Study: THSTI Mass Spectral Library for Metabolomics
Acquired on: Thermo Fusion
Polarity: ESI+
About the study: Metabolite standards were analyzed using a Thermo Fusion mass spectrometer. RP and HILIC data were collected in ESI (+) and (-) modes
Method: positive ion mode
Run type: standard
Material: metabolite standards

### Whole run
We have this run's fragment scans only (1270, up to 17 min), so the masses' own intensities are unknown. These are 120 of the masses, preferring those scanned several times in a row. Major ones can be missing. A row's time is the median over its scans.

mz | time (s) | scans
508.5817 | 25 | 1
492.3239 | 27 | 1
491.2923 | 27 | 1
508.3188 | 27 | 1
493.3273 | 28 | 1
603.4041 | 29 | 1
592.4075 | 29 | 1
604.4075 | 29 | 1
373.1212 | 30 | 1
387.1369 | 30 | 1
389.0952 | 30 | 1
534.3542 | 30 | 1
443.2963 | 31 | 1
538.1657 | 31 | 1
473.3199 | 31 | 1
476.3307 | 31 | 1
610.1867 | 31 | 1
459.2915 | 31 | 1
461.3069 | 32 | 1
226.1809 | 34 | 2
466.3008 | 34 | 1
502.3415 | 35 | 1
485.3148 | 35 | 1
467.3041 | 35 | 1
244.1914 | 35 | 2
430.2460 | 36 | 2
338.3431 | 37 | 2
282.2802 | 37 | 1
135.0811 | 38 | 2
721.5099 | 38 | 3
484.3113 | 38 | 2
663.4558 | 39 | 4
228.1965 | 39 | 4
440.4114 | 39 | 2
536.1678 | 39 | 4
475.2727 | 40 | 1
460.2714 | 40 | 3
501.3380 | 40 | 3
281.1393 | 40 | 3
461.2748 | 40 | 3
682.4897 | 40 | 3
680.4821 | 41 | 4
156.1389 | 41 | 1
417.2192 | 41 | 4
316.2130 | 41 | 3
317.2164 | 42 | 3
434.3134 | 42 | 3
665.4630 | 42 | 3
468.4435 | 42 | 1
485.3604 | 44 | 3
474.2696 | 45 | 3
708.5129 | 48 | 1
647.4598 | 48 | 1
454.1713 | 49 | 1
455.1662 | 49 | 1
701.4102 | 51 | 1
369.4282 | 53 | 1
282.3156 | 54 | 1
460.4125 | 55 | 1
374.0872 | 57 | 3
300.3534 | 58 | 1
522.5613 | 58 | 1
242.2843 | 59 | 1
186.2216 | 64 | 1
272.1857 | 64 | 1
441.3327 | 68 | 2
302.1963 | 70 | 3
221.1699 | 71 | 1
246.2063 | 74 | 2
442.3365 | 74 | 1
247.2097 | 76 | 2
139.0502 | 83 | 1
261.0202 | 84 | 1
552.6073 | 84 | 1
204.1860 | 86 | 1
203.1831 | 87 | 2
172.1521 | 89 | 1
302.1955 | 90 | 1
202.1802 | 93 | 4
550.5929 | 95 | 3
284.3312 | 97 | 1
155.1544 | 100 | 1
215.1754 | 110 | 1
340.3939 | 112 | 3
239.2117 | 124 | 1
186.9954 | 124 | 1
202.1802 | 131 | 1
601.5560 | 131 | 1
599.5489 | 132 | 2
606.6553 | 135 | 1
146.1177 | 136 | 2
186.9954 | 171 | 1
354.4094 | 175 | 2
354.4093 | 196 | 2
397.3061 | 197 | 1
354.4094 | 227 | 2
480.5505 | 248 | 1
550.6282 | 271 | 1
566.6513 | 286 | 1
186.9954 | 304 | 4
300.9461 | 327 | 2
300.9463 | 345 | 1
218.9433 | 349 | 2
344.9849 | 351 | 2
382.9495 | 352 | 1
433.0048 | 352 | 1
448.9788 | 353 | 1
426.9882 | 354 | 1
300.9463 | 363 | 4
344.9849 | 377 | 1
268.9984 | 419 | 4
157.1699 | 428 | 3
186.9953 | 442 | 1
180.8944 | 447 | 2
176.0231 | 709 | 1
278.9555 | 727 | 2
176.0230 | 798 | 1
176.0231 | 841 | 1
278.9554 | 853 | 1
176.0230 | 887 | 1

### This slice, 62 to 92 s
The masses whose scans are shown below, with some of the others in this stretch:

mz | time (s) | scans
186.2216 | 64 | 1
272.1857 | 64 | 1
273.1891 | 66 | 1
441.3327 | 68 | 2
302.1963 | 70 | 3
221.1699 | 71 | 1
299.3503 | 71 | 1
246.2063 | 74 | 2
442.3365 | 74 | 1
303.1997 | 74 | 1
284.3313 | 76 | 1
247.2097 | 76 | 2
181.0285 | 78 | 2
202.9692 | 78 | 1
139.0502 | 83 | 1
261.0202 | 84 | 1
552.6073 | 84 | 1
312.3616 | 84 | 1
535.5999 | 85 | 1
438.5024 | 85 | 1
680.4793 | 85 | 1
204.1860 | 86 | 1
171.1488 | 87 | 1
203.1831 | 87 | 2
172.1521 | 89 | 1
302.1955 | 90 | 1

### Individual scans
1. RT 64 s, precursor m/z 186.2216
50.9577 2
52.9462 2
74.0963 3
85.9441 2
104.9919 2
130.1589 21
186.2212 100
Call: Ion formula C12H28N+; adduct and structure open. Likely class: Organonitrogen compounds.
Peak assignments:
- 74.0963 C4H12N+
- 130.1589 C8H20N+ loss of C4H8
- 186.2212 C12H28N+ (precursor)

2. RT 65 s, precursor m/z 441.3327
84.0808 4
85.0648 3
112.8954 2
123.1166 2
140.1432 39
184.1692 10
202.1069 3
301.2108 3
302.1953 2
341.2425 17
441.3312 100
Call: Ion C24H45N2O5+, likely [M+H]+ of C24H44N2O5; structure open.
Peak assignments:
- 84.0808 C5H10N+
- 85.0648 C5H9O+
- 123.1166 C9H15+
- 140.1432 C9H18N+
- 184.1692 C11H22NO+
- 202.1069 C9H16NO4+
- 301.2108 C15H29N2O4+
- 302.1953 C15H28NO5+
- 341.2425 C18H33N2O4+
- 441.3312 C24H45N2O5+ (precursor)

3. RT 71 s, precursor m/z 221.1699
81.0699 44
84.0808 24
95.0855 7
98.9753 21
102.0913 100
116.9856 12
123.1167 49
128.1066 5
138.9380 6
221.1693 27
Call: Candidate ion formulas, none certain: C10H25N2OS+ 0.11.

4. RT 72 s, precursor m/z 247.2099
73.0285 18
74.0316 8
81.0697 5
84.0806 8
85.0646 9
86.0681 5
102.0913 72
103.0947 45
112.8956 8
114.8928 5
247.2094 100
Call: Best ion formula, uncertain: C13H28NO3+. The selected precursor is its M+1 isotope peak.

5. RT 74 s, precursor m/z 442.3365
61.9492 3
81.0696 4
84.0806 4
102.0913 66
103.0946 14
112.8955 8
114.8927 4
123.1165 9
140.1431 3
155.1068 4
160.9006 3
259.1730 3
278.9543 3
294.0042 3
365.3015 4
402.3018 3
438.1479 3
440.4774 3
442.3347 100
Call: Candidate ion formulas, none certain: C25H48NO3S+ 0.22. Small ions: 155.1068 C9H15O2+, 123.1165 C9H15+, 84.0806 C5H10N+, 81.0696 C6H9+.

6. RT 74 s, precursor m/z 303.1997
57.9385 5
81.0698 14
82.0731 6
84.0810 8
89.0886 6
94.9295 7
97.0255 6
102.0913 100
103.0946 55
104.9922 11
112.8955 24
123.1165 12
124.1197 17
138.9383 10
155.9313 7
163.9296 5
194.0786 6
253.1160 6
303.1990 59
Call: Best ion formula, uncertain: C15H28NO5+. The selected precursor is its M+1 isotope peak.

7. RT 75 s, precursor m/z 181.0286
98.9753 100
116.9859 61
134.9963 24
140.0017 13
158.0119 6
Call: Likely calcium adduct ion: CaC6H9N2O2+.

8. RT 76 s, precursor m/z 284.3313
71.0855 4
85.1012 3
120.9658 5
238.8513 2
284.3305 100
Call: Best ion formula, uncertain: C19H42N+.

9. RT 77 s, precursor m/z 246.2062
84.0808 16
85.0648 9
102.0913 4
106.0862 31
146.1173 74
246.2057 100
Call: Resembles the [M+H]+ spectrum of 4-Hydroxy-1-(2-hydroxyethyl)-2,2,6,6-tetramethylpiperidine (CC1(C)CC(O)CC(C)(C)N1CCO, m/z 202.1802); the precursor differs by +C2H4O. (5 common, 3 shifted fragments) Likely C13H27NO3, observed as [M+H]+. The scaffold is a hypothesis.
Peak assignments:
- 84.0808 C5H10N+
- 85.0648 C5H9O+
- 102.0913 C5H12NO+
- 106.0862 C4H12NO2+
- 146.1173 C7H16NO2+
- 246.2057 C13H28NO3+ (precursor)

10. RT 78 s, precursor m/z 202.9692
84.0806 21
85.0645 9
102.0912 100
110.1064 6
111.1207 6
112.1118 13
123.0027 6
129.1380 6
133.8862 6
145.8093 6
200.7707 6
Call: Not annotated.

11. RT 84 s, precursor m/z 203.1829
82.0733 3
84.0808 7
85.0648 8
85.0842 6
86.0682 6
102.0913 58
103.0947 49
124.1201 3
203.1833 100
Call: Best ion formula, uncertain: C11H24NO2+. The selected precursor is its M+1 isotope peak.

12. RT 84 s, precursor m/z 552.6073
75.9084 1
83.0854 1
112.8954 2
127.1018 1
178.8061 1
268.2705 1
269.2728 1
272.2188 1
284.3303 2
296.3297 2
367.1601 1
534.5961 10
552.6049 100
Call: Ion C37H78NO+, likely [M+H]+ of C37H77NO; structure open.
Possible structures for C37H77NO [M+H]+ (probability):
- CCCCCCCCCCCCCCCCCCN(C)CC(O)CCCCCCCCCCCCCCCC (in silico) (0.06)
- CCCCCCCCCCCCCCCCCCCNCC(O)CCCCCCCCCCCCCCCC (in silico) (0.04)
- none of these (0.90)
Peak assignments:
- 83.0854 C6H11+
- 284.3303 C19H42N+
- 296.3297 C20H42N+
- 534.5961 C37H76N+ loss of H2O
- 552.6049 C37H78NO+ (precursor)

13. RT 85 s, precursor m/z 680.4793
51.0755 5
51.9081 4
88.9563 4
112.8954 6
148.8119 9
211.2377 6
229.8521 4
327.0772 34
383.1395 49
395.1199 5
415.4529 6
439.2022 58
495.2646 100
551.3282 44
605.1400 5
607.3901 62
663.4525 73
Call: [M+NH4]+ of C42H63O4P, probably Tris(2,4-di-tert-butylphenyl)phosphate, CC(C)(C)c1ccc(OP(=O)(Oc2ccc(C(C)(C)C)cc2C(C)(C)C)Oc2ccc(C(C)(C)C)cc2C(C)(C)C)c(C(C)(C)C)c1. Likely class: Organic phosphoric acids and derivatives.
Possible structures for C42H63O4P [M+NH4]+ (probability):
- Tris(2,4-di-tert-butylphenyl)phosphate, CC(C)(C)c1ccc(OP(=O)(Oc2ccc(C(C)(C)C)cc2C(C)(C)C)Oc2ccc(C(C)(C)C)cc2C(C)(C)C)c(C(C)(C)C)c1 (0.82)
- none of these (0.18)
Peak assignments:
- 327.0772 C18H16O4P+
- 383.1395 C22H24O4P+
- 439.2022 C26H32O4P+
- 495.2646 C30H40O4P+
- 551.3282 C34H48O4P+
- 607.3901 C38H56O4P+ loss of C4H11N
- 663.4525 C42H64O4P+ loss of NH3

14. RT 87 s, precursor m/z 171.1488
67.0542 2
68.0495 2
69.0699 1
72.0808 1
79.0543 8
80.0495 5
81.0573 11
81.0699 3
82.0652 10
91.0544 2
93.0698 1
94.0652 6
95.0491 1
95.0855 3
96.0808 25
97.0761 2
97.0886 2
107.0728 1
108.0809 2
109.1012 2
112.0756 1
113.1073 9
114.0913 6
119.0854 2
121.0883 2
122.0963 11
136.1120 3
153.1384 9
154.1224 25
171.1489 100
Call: Ion C9H19N2O+, likely [M+H]+ of C9H18N2O; structure open.
Peak assignments:
- 67.0542 C5H7+
- 68.0495 C4H6N+
- 69.0699 C5H9+
- 72.0808 C4H10N+ loss of C5H9NO
- 79.0543 C6H7+
- 80.0495 C5H6N+
- 81.0699 C6H9+ loss of C3H10N2O
- 82.0652 C5H8N+ loss of C4H11NO
- 91.0544 C7H7+
- 93.0698 C7H9+
- 94.0652 C6H8N+
- 95.0855 C7H11+ loss of C2H8N2O
- 96.0808 C6H10N+ loss of C3H9NO
- 97.0761 C5H9N2+ loss of C4H10O
- 108.0809 C7H10N+
- 109.1012 C8H13+ loss of CH6N2O
- 112.0756 C6H10NO+ loss of C3H9N
- 113.1073 C6H13N2+ loss of C3H6O
- 114.0913 C6H12NO+ loss of C3H7N
- 122.0963 C8H12N+
- 136.1120 C9H14N+ loss of H2O + NH3
- 153.1384 C9H17N2+ loss of H2O
- 154.1224 C9H16NO+ loss of NH3
- 171.1489 C9H19N2O+ (precursor)

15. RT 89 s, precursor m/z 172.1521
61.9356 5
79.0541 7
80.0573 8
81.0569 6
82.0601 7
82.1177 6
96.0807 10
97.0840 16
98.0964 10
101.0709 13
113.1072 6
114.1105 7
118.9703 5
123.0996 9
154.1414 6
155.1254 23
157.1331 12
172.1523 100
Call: Best ion formula, uncertain: C9H19N2O+. The selected precursor is its M+1 isotope peak.

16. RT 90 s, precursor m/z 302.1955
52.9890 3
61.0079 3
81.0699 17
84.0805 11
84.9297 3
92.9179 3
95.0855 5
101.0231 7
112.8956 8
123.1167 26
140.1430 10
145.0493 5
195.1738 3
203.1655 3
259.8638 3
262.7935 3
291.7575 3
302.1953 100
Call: Ion C15H28NO5+, likely [M+H]+ of C15H27NO5; structure open. Likely class: Fatty Acyls. A better scan would help confirm this.
Possible structures for C15H27NO5 [M+H]+ (probability):
- CC1(C)CC(OC(=O)CCC(=O)OCCO)CC(C)(C)N1 (0.38)
- none of these (0.62)
Peak assignments:
- 81.0699 C6H9+
- 84.0805 C5H10N+
- 95.0855 C7H11+
- 101.0231 C4H5O3+
- 123.1167 C9H15+
- 140.1430 C9H18N+
- 145.0493 C6H9O4+
- 195.1738 C13H23O+
- 203.1655 C14H21N+•
- 302.1953 C15H28NO5+ (precursor)

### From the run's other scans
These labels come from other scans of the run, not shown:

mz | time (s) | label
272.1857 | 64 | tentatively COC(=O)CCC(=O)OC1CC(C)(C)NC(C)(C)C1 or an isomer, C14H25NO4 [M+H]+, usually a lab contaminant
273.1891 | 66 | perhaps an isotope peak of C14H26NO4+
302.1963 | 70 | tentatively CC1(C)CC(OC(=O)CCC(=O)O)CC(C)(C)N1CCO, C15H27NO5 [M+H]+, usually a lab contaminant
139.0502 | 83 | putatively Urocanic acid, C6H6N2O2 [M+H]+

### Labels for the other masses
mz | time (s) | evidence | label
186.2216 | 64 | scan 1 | C12H28N+
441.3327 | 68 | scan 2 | probably C24H44N2O5 [M+H]+
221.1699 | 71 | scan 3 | no label
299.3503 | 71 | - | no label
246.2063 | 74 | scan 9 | probably C13H27NO3 [M+H]+
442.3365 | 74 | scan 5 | no label
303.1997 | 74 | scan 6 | perhaps an isotope peak of C15H28NO5+
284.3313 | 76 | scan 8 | tentatively C19H42N+
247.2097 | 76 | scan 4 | perhaps an isotope peak of C13H28NO3+
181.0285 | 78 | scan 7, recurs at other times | probably a calcium adduct ion (perhaps background, or a peak's tail)
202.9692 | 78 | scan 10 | no label
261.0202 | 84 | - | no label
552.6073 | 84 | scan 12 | probably C37H77NO [M+H]+
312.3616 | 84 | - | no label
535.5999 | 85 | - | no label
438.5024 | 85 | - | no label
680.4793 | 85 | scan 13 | likely Tris(2,4-di-tert-butylphenyl)phosphate, C42H63O4P [M+NH4]+, usually a lab contaminant
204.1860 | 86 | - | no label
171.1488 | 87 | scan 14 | probably C9H18N2O [M+H]+
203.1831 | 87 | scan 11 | perhaps an isotope peak of C11H24NO2+
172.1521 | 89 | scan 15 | perhaps an isotope peak of C9H19N2O+
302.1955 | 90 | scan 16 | probably C15H27NO5 [M+H]+